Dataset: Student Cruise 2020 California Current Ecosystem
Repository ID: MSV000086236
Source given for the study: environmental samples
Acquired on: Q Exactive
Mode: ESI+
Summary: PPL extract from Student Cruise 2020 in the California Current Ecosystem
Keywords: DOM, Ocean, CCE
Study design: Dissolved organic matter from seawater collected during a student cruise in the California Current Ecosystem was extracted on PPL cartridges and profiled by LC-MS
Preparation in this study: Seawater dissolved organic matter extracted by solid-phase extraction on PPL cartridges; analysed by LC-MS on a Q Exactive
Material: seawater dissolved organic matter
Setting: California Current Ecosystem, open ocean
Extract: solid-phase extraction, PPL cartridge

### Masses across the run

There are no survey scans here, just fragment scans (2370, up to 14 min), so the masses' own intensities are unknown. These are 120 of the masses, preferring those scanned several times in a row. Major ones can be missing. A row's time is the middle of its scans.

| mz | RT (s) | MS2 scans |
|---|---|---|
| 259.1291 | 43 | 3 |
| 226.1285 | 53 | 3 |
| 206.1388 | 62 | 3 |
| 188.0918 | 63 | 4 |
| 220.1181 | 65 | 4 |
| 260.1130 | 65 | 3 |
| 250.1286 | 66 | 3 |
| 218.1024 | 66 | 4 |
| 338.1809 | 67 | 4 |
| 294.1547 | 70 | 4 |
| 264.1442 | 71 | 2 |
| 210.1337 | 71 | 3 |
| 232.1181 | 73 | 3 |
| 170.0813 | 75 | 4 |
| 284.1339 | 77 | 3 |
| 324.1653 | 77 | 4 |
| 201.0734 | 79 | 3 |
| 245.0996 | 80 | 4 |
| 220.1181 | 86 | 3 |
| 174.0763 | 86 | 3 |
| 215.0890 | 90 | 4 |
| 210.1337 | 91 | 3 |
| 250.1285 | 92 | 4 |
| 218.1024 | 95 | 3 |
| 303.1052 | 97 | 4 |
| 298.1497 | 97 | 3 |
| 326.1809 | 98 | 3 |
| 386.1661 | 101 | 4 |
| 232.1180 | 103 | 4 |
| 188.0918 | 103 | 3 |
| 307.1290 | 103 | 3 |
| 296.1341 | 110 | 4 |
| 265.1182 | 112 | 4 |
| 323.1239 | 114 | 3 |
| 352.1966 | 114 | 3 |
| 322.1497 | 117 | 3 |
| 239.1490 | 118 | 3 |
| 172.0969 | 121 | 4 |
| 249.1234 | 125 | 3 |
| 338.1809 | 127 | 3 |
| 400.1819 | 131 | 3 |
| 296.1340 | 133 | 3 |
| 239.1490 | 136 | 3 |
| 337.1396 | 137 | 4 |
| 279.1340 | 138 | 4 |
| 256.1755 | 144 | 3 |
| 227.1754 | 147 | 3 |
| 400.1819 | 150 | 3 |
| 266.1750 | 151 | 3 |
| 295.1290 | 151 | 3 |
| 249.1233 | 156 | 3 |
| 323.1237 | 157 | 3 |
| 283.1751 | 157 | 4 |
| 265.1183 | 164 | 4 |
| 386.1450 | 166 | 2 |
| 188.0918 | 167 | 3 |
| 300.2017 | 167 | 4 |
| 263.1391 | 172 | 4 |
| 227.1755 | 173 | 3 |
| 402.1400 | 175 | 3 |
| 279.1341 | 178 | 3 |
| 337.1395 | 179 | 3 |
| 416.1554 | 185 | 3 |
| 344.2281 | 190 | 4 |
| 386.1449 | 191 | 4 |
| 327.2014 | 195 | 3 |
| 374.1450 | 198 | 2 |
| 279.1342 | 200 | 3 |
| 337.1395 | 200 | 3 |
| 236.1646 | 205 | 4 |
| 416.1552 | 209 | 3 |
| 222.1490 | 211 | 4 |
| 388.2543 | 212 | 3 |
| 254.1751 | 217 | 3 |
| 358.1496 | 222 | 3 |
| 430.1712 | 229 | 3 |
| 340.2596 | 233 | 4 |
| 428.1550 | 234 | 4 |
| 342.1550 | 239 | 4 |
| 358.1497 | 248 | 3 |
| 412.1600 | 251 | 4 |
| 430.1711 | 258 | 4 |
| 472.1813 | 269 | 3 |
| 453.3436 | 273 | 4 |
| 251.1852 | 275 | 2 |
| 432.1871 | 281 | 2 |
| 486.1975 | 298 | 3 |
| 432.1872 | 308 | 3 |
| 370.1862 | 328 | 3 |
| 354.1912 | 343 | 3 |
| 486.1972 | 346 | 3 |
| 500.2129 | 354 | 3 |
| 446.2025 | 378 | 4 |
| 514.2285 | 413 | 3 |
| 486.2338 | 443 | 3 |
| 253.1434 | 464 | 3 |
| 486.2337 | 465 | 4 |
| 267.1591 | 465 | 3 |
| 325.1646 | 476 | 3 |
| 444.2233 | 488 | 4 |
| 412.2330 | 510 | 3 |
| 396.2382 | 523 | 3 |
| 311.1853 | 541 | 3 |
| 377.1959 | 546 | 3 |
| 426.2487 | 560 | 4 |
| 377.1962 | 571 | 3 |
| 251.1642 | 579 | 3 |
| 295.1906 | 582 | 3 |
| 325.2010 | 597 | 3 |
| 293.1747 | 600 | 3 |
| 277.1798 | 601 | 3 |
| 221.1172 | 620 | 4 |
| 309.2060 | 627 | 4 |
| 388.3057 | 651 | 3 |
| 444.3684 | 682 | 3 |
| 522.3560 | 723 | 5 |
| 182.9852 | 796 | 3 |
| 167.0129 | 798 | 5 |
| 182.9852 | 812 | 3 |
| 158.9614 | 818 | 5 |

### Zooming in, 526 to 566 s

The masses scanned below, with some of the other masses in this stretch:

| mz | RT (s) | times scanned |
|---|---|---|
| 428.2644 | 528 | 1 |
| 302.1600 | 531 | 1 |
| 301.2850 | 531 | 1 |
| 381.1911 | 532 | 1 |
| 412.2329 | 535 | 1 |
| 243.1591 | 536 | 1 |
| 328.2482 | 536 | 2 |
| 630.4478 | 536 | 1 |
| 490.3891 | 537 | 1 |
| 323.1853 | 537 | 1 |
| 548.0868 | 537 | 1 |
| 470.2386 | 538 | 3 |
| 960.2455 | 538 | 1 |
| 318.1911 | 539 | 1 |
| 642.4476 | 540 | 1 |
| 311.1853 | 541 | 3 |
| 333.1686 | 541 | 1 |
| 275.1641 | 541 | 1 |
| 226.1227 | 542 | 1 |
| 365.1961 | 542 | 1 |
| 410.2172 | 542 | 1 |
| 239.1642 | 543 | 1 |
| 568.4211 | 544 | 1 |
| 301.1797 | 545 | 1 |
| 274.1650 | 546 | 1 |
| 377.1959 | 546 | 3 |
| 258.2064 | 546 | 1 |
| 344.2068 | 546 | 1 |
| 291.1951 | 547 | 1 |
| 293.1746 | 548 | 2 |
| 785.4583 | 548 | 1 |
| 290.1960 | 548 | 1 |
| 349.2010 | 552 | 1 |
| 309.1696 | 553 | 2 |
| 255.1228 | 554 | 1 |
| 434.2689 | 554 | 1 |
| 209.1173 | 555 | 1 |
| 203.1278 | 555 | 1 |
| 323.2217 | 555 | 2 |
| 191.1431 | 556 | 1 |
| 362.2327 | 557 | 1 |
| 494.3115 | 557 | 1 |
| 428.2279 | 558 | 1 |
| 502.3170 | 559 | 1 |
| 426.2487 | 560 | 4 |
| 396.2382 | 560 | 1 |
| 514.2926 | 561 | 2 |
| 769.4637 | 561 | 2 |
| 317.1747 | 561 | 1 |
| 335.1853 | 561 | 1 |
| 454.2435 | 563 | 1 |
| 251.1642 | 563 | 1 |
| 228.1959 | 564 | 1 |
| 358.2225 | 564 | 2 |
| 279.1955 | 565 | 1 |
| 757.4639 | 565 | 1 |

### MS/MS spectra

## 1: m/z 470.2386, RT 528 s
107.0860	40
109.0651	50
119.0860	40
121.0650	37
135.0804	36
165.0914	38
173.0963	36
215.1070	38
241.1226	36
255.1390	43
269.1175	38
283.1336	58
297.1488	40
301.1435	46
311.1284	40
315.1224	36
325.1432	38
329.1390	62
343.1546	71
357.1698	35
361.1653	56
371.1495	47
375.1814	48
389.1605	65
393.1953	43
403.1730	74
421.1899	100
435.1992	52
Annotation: C23H36NO9+; most likely C23H32O9 as [M+NH4]+. No structure assigned. This scan alone may not settle the call. Estimated probability 0.93.
Annotated peaks:
107.0860 C8H11+
109.0651 C7H9O+
119.0860 C9H11+
121.0650 C8H9O+
135.0804 C9H11O+
165.0914 C10H13O2+
173.0963 C12H13O+
215.1070 C14H15O2+
241.1226 C16H17O2+
255.1390 C17H19O2+
343.1546 C20H23O5+
361.1653 C20H25O6+
371.1495 C21H23O6+
375.1814 C21H27O6+
389.1605 C21H25O7+

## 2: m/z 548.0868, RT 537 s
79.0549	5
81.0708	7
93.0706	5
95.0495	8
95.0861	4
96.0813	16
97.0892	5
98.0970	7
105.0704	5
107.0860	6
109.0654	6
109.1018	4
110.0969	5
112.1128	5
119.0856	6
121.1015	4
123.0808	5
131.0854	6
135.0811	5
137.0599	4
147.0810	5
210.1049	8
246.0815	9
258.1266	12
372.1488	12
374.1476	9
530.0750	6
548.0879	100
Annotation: Level 4: C22H20BrF2N7O3 | [M+H]+.
Annotated peaks:
81.0708 C6H9+
95.0495 C6H7O+
95.0861 C7H11+
96.0813 C6H10N+
98.0970 C6H12N+
107.0860 C8H11+
109.1018 C8H13+
110.0969 C7H12N+
112.1128 C7H14N+
119.0856 C9H11+
121.1015 C9H13+
123.0808 C8H11O+
131.0854 C10H11+
137.0599 C8H9O2+
147.0810 C10H11O+
246.0815 C8H10F2N5O2+
258.1266 C11H17FN3O3+
372.1488 C18H19FN5O3+
530.0750 C22H19BrF2N7O2+
548.0879 C22H21BrF2N7O3+ (precursor)

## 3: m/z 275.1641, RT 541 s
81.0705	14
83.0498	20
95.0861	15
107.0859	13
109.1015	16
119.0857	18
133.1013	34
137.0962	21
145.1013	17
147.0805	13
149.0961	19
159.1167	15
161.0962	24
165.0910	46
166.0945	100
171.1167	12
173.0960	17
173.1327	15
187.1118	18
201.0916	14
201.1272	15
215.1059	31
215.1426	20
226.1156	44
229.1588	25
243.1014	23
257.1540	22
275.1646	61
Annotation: Ion formula C17H23O3+; adduct and structure open. Estimated probability 0.94.
Annotated peaks:
81.0705 C6H9+
83.0498 C5H7O+
95.0861 C7H11+
107.0859 C8H11+
109.1015 C8H13+
119.0857 C9H11+
133.1013 C10H13+
137.0962 C9H13O+
145.1013 C11H13+
147.0805 C10H11O+
149.0961 C10H13O+
159.1167 C12H15+
161.0962 C11H13O+
165.0910 C10H13O2+
171.1167 C13H15+
173.0960 C12H13O+
173.1327 C13H17+
187.1118 C13H15O+
201.0916 C13H13O2+
201.1272 C14H17O+
229.1588 C16H21O+
257.1540 C17H21O2+
275.1646 C17H23O3+ (precursor)

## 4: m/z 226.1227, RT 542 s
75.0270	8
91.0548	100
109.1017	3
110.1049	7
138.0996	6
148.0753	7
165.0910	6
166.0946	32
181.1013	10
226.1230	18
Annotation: Ion formula C15H16NO+; adduct and structure open. Estimated probability 0.99.
Annotated peaks:
91.0548 C7H7+
148.0753 C9H10NO+
181.1013 C14H13+
226.1230 C15H16NO+ (precursor)

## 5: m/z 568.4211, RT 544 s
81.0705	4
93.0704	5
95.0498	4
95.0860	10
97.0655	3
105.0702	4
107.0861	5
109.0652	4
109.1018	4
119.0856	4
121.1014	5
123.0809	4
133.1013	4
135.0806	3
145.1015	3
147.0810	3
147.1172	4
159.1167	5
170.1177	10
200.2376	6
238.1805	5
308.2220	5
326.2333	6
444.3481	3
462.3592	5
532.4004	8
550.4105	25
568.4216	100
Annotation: Ion formula C32H58NO7+; adduct and structure open. Estimated probability 0.97.
Annotated peaks:
81.0705 C6H9+
93.0704 C7H9+
95.0498 C6H7O+
95.0860 C7H11+
97.0655 C6H9O+
105.0702 C8H9+
107.0861 C8H11+
109.0652 C7H9O+
109.1018 C8H13+
119.0856 C9H11+
121.1014 C9H13+
123.0809 C8H11O+
133.1013 C10H13+
135.0806 C9H11O+
145.1015 C11H13+
147.0810 C10H11O+
147.1172 C11H15+
159.1167 C12H15+
170.1177 C9H16NO2+
200.2376 C13H30N+
238.1805 C14H24NO2+
326.2333 C18H32NO4+
462.3592 C28H48NO4+
532.4004 C32H54NO5+
568.4216 C32H58NO7+ (precursor)

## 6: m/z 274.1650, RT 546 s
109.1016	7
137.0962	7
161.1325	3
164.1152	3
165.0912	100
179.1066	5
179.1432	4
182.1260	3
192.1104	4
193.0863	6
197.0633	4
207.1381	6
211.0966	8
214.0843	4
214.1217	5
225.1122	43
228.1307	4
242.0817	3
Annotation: Tentative composition C13H24NO5+. Estimated probability 0.83.
Annotated peaks:
109.1016 C8H13+
137.0962 C9H13O+
165.0912 C10H13O2+
179.1066 C11H15O2+
179.1432 C12H19O+
193.0863 C11H13O3+
211.0966 C11H15O4+
225.1122 C12H17O4+

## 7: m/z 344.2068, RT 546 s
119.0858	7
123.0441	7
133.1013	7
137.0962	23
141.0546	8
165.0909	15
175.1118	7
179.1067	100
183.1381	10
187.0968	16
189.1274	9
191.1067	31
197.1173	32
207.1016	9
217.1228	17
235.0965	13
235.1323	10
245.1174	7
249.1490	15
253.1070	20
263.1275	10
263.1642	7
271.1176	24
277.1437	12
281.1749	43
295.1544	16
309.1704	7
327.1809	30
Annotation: C17H30NO6+; most likely C17H26O6 as [M+NH4]+. No structure assigned. Estimated probability 0.99.
Annotated peaks:
119.0858 C9H11+
123.0441 C7H7O2+
133.1013 C10H13+
137.0962 C9H13O+
141.0546 C7H9O3+
165.0909 C10H13O2+
175.1118 C12H15O+
179.1067 C11H15O2+
183.1381 C11H19O2+
187.0968 C9H15O4+
189.1274 C13H17O+
197.1173 C11H17O3+
217.1228 C14H17O2+
245.1174 C15H17O3+
249.1490 C15H21O3+
263.1642 C16H23O3+
277.1437 C16H21O4+
281.1749 C16H25O4+
295.1544 C16H23O5+
309.1704 C17H25O5+
327.1809 C17H27O6+

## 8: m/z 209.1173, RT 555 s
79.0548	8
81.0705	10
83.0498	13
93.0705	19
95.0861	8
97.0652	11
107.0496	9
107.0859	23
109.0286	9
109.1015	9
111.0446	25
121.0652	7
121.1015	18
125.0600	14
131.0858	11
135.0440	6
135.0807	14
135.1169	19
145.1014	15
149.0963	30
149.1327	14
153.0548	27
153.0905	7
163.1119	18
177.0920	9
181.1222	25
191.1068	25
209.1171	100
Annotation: Ion formula C12H17O3+; adduct and structure open. Estimated probability 1.00.
Annotated peaks:
79.0548 C6H7+
81.0705 C6H9+
83.0498 C5H7O+
93.0705 C7H9+
95.0861 C7H11+
97.0652 C6H9O+
107.0496 C7H7O+
107.0859 C8H11+
109.0286 C6H5O2+
109.1015 C8H13+
111.0446 C6H7O2+
121.0652 C8H9O+
121.1015 C9H13+
125.0600 C7H9O2+
131.0858 C10H11+
135.0440 C8H7O2+
135.0807 C9H11O+
135.1169 C10H15+
145.1014 C11H13+
149.0963 C10H13O+
153.0548 C8H9O3+
163.1119 C11H15O+
177.0920 C11H13O2+
181.1222 C11H17O2+
191.1068 C12H15O2+
209.1171 C12H17O3+ (precursor)

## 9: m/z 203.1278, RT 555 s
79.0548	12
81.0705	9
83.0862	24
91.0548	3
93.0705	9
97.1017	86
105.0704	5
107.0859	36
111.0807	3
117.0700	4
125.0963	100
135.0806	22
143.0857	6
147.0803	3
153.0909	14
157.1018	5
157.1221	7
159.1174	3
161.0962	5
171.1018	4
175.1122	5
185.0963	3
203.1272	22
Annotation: Ion formula C10H19O4+; adduct and structure open. May be an in-source fragment. Estimated probability 1.00.
Annotated peaks:
79.0548 C6H7+
81.0705 C6H9+
83.0862 C6H11+
93.0705 C7H9+
97.1017 C7H13+
105.0704 C8H9+
107.0859 C8H11+
125.0963 C8H13O+
135.0806 C9H11O+
153.0909 C9H13O2+
157.1221 C9H17O2+
171.1018 C9H15O3+
203.1272 C10H19O4+ (precursor)

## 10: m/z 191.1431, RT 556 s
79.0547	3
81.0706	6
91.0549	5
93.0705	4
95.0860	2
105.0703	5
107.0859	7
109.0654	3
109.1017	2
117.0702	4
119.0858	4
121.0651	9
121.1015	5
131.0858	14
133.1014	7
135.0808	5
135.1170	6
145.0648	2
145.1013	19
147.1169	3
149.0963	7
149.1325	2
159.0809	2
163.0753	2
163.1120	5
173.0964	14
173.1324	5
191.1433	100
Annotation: Ion formula C13H19O+; adduct and structure open. Estimated probability 1.00.
Annotated peaks:
79.0547 C6H7+
81.0706 C6H9+
91.0549 C7H7+
93.0705 C7H9+
95.0860 C7H11+
105.0703 C8H9+
107.0859 C8H11+
109.0654 C7H9O+
109.1017 C8H13+
117.0702 C9H9+
119.0858 C9H11+
121.0651 C8H9O+
121.1015 C9H13+
131.0858 C10H11+
133.1014 C10H13+
135.0808 C9H11O+
135.1170 C10H15+
145.1013 C11H13+
147.1169 C11H15+
149.0963 C10H13O+
149.1325 C11H17+
163.1120 C11H15O+
173.1324 C13H17+
191.1433 C13H19O+ (precursor)

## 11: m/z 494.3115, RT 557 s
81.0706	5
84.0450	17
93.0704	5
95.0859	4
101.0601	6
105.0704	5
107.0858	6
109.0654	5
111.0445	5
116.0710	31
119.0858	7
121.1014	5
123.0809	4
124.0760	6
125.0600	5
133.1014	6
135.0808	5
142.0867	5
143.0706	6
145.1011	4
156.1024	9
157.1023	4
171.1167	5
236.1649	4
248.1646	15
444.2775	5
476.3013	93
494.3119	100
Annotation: Ion formula C27H44NO7+; adduct and structure open. Estimated probability 1.00.
Annotated peaks:
81.0706 C6H9+
84.0450 C4H6NO+
93.0704 C7H9+
95.0859 C7H11+
101.0601 C5H9O2+
105.0704 C8H9+
107.0858 C8H11+
109.0654 C7H9O+
111.0445 C6H7O2+
116.0710 C5H10NO2+
119.0858 C9H11+
121.1014 C9H13+
123.0809 C8H11O+
124.0760 C7H10NO+
125.0600 C7H9O2+
133.1014 C10H13+
135.0808 C9H11O+
142.0867 C7H12NO2+
143.0706 C7H11O3+
145.1011 C11H13+
156.1024 C8H14NO2+
157.1023 C12H13+
171.1167 C13H15+
236.1649 C14H22NO2+
248.1646 C15H22NO2+
476.3013 C27H42NO6+
494.3119 C27H44NO7+ (precursor)

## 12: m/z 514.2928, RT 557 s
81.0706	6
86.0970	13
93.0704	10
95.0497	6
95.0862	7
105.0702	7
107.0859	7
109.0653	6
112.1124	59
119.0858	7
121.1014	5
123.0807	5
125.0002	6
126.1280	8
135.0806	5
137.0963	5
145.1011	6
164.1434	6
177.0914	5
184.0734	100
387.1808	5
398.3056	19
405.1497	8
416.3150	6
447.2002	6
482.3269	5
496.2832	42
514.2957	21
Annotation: A weak lead: LPC 18:5, C26H44NO7P, [M+H]+. Estimated probability 0.58.
Annotated peaks:
81.0706 C6H9+
86.0970 C5H12N+
93.0704 C7H9+
95.0497 C6H7O+
95.0862 C7H11+
105.0702 C8H9+
107.0859 C8H11+
109.0653 C7H9O+
112.1124 C7H14N+
119.0858 C9H11+
121.1014 C9H13+
123.0807 C8H11O+
125.0002 C2H6O4P+
126.1280 C8H16N+
135.0806 C9H11O+
137.0963 C9H13O+
145.1011 C11H13+
164.1434 C11H18N+
177.0914 C11H13O2+
184.0734 C5H15NO4P+
496.2832 C26H43NO6P+
514.2957 C26H45NO7P+ (precursor)

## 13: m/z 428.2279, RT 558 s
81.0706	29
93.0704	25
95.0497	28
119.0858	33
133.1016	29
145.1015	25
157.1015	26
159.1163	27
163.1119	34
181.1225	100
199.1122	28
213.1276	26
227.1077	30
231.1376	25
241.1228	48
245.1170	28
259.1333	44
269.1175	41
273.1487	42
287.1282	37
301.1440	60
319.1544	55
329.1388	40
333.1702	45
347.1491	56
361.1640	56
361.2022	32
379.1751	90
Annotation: C21H34NO8+; most likely C21H30O8 as [M+NH4]+. No structure assigned. Estimated probability 0.96.
Annotated peaks:
81.0706 C6H9+
93.0704 C7H9+
95.0497 C6H7O+
119.0858 C9H11+
133.1016 C10H13+
145.1015 C11H13+
157.1015 C12H13+
163.1119 C11H15O+
181.1225 C11H17O2+
199.1122 C14H15O+
213.1276 C15H17O+
227.1077 C15H15O2+
301.1440 C18H21O4+
319.1544 C18H23O5+
329.1388 C19H21O5+
333.1702 C19H25O5+
347.1491 C19H23O6+

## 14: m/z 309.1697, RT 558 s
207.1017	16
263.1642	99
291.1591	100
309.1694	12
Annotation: C17H25O5+; most likely C17H24O5 as [M+H]+. No structure assigned. Estimated probability 0.94.
Annotated peaks:
207.1017 C12H15O3+
263.1642 C16H23O3+
309.1694 C17H25O5+ (precursor)

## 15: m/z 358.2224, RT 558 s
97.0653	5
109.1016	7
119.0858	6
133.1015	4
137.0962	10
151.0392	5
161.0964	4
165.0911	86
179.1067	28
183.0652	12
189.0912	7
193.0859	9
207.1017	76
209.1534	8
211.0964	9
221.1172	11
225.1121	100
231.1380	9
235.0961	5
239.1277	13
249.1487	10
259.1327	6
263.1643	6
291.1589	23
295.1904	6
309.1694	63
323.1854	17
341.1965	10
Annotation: C18H32NO6+; most likely C18H28O6 as [M+NH4]+. No structure assigned. Estimated probability 0.99.
Annotated peaks:
97.0653 C6H9O+
109.1016 C8H13+
119.0858 C9H11+
133.1015 C10H13+
137.0962 C9H13O+
151.0392 C8H7O3+
161.0964 C11H13O+
165.0911 C10H13O2+
179.1067 C11H15O2+
183.0652 C9H11O4+
189.0912 C12H13O2+
193.0859 C11H13O3+
209.1534 C13H21O2+
211.0964 C11H15O4+
225.1121 C12H17O4+
231.1380 C15H19O2+
239.1277 C13H19O4+
249.1487 C15H21O3+
263.1643 C16H23O3+
341.1965 C18H29O6+

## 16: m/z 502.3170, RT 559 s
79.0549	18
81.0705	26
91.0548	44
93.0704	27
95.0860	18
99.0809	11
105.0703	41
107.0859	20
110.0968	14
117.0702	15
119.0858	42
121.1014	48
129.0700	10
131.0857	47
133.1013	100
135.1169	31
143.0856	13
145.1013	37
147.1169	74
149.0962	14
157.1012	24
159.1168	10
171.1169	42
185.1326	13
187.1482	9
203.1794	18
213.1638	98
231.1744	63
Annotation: Ion formula C29H44NO6+; adduct and structure open. Estimated probability 0.91.
Annotated peaks:
79.0549 C6H7+
81.0705 C6H9+
91.0548 C7H7+
93.0704 C7H9+
95.0860 C7H11+
99.0809 C6H11O+
105.0703 C8H9+
107.0859 C8H11+
110.0968 C7H12N+
117.0702 C9H9+
119.0858 C9H11+
121.1014 C9H13+
129.0700 C10H9+
131.0857 C10H11+
133.1013 C10H13+
135.1169 C10H15+
143.0856 C11H11+
145.1013 C11H13+
147.1169 C11H15+
149.0962 C10H13O+
157.1012 C12H13+
159.1168 C12H15+
171.1169 C13H15+
185.1326 C14H17+
187.1482 C14H19+
203.1794 C15H23+
213.1638 C16H21+
231.1744 C16H23O+

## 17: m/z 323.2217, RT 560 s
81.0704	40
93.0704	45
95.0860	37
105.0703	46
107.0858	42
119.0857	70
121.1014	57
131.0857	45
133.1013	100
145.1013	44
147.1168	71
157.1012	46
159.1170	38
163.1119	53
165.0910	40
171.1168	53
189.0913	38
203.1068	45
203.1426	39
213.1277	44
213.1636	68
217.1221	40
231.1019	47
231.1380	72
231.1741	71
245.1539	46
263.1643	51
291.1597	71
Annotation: A weak lead: MG 16:4, C19H30O4, [M+H]+. Estimated probability 0.51.
Annotated peaks:
81.0704 C6H9+
93.0704 C7H9+
95.0860 C7H11+
105.0703 C8H9+
107.0858 C8H11+
119.0857 C9H11+
121.1014 C9H13+
131.0857 C10H11+
133.1013 C10H13+
145.1013 C11H13+
147.1168 C11H15+
157.1012 C12H13+
159.1170 C12H15+
163.1119 C11H15O+
165.0910 C10H13O2+
171.1168 C13H15+
213.1636 C16H21+
245.1539 C16H21O2+
263.1643 C16H23O3+

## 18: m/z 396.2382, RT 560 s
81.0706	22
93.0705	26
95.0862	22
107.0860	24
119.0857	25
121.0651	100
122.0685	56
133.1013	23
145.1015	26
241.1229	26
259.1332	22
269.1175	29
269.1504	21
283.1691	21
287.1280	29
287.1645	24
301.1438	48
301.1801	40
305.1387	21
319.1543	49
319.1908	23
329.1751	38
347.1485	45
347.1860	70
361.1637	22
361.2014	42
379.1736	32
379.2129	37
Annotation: C21H34NO6+; most likely C21H30O6 as [M+NH4]+. No structure assigned. Estimated probability 0.95.
Annotated peaks:
81.0706 C6H9+
93.0705 C7H9+
95.0862 C7H11+
107.0860 C8H11+
119.0857 C9H11+
121.0651 C8H9O+
133.1013 C10H13+
145.1015 C11H13+
287.1645 C18H23O3+
301.1438 C18H21O4+
301.1801 C19H25O3+
319.1543 C18H23O5+
319.1908 C19H27O4+
329.1751 C20H25O4+
347.1860 C20H27O5+
361.2014 C21H29O5+
379.2129 C21H31O6+

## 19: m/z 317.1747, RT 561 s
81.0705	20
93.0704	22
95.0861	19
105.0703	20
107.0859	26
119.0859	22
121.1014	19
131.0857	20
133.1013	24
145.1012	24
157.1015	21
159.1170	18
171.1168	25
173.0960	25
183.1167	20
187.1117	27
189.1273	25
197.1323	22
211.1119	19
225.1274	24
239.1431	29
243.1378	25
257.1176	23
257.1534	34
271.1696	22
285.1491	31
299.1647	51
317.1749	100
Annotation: Ion formula C19H25O4+; adduct and structure open. Estimated probability 1.00.
Annotated peaks:
81.0705 C6H9+
93.0704 C7H9+
95.0861 C7H11+
105.0703 C8H9+
107.0859 C8H11+
119.0859 C9H11+
121.1014 C9H13+
131.0857 C10H11+
133.1013 C10H13+
145.1012 C11H13+
157.1015 C12H13+
159.1170 C12H15+
171.1168 C13H15+
173.0960 C12H13O+
183.1167 C14H15+
187.1117 C13H15O+
189.1273 C13H17O+
197.1323 C15H17+
211.1119 C15H15O+
225.1274 C16H17O+
239.1431 C17H19O+
257.1176 C16H17O3+
271.1696 C18H23O2+
285.1491 C18H21O3+
299.1647 C19H23O3+
317.1749 C19H25O4+ (precursor)

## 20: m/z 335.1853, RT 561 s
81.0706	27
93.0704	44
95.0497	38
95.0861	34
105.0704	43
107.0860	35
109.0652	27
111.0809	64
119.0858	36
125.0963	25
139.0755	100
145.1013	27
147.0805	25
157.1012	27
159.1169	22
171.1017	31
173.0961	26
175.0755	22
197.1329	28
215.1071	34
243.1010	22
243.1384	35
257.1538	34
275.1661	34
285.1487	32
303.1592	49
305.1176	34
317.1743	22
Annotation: Ion formula C19H27O5+; adduct and structure open. Estimated probability 0.99.
Annotated peaks:
81.0706 C6H9+
93.0704 C7H9+
95.0497 C6H7O+
95.0861 C7H11+
105.0704 C8H9+
107.0860 C8H11+
109.0652 C7H9O+
111.0809 C7H11O+
119.0858 C9H11+
125.0963 C8H13O+
139.0755 C8H11O2+
145.1013 C11H13+
147.0805 C10H11O+
157.1012 C12H13+
159.1169 C12H15+
171.1017 C9H15O3+
173.0961 C12H13O+
175.0755 C11H11O2+
197.1329 C15H17+
215.1071 C14H15O2+
243.1384 C16H19O2+
257.1538 C17H21O2+
275.1661 C17H23O3+
285.1487 C18H21O3+
303.1592 C18H23O4+

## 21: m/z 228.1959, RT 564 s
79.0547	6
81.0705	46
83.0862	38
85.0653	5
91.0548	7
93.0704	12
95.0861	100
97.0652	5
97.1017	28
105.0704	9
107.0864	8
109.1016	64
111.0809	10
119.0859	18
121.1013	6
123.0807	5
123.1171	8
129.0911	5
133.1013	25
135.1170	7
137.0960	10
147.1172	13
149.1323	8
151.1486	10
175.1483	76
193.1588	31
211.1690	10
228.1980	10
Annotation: Ion formula C13H26NO2+; adduct and structure open. Estimated probability 1.00. Likely class: Fatty Acyls.
Annotated peaks:
79.0547 C6H7+
81.0705 C6H9+
83.0862 C6H11+
85.0653 C5H9O+
91.0548 C7H7+
93.0704 C7H9+
95.0861 C7H11+
97.0652 C6H9O+
97.1017 C7H13+
105.0704 C8H9+
107.0864 C8H11+
109.1016 C8H13+
111.0809 C7H11O+
119.0859 C9H11+
121.1013 C9H13+
123.0807 C8H11O+
123.1171 C9H15+
129.0911 C7H13O2+
133.1013 C10H13+
135.1170 C10H15+
147.1172 C11H15+
149.1323 C11H17+
151.1486 C11H19+
175.1483 C13H19+
193.1588 C13H21O+
211.1690 C13H23O2+
228.1980 C13H26NO2+ (precursor)

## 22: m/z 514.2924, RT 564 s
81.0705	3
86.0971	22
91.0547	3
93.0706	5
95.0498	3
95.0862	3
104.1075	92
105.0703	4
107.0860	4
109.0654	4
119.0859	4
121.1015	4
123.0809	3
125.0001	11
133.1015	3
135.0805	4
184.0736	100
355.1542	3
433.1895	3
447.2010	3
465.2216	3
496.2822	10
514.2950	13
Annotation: LPC 18:5, C26H44NO7P, [M+H]+; lysophosphatidylcholine by its class-specific fragments.
Annotated peaks:
86.0971 C5H12N+
93.0706 C7H9+
104.1075 C5H14NO+
125.0001 C2H6O4P+
184.0736 C5H15NO4P+
514.2950 C26H45NO7P+ (precursor)

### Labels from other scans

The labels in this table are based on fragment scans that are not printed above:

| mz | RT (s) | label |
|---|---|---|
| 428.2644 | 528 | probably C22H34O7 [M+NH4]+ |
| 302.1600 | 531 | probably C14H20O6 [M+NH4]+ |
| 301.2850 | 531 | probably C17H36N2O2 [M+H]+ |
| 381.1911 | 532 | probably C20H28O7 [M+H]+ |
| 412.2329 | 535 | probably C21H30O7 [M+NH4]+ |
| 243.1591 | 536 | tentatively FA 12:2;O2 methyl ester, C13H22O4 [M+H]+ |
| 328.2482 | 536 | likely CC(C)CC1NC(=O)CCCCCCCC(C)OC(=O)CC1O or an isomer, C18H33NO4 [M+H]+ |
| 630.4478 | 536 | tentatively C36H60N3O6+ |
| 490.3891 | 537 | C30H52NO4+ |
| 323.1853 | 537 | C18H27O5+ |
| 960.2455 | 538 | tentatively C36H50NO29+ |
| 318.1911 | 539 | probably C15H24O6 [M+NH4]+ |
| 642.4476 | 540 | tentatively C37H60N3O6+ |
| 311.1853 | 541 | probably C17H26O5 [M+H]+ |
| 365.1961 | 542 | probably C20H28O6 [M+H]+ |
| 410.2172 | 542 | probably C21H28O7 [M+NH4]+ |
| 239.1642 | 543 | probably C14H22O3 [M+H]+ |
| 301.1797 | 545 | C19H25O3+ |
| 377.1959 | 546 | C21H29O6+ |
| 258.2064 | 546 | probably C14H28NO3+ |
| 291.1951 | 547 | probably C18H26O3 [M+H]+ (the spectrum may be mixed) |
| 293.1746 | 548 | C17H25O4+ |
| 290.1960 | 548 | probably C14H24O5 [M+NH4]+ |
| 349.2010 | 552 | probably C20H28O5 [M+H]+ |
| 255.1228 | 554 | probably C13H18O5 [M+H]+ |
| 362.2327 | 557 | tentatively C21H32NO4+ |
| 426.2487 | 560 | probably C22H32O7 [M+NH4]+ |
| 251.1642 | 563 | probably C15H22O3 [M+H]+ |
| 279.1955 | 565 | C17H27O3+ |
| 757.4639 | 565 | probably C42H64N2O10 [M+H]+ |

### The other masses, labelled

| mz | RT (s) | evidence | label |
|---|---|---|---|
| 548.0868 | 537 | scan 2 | probably C22H20BrF2N7O3 [M+H]+ |
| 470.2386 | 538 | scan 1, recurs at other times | probably C23H32O9 [M+NH4]+ (perhaps background, or a peak's tail) |
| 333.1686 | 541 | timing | probably [M+Na]+ of the molecule that gives 311.1853 (C17H26O5) |
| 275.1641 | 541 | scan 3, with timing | probably [M+H-2H2O]+ of the molecule that gives 311.1853 (C17H26O5) |
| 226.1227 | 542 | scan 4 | C15H16NO+ |
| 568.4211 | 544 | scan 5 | C32H58NO7+ |
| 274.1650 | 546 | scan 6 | tentatively C13H24NO5+ |
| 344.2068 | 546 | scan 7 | probably C17H26O6 [M+NH4]+ |
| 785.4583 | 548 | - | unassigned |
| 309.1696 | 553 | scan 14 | probably C17H24O5 [M+H]+ |
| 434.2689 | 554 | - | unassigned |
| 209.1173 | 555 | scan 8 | C12H17O3+ |
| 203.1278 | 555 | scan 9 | C10H19O4+ |
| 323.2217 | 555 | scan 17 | tentatively MG 16:4, C19H30O4 [M+H]+ |
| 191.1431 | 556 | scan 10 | C13H19O+ |
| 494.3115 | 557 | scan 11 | C27H44NO7+ |
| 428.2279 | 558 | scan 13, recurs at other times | probably C21H30O8 [M+NH4]+ (perhaps background, or a peak's tail) |
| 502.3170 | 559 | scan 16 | C29H44NO6+ |
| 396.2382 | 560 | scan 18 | probably C21H30O6 [M+NH4]+ |
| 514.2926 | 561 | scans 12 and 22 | LPC 18:5, C26H44NO7P [M+H]+ |
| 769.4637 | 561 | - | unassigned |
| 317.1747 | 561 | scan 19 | C19H25O4+ |
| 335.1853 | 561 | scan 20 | C19H27O5+ |
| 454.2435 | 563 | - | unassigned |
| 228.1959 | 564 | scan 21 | C13H26NO2+ |
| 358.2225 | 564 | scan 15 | probably C18H28O6 [M+NH4]+ |

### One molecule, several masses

- At 541 s, 3 masses probably come from one molecule, C17H26O5: 311.1853 [M+H]+, 333.1686 [M+Na]+ and 275.1641 [M+H-2H2O]+.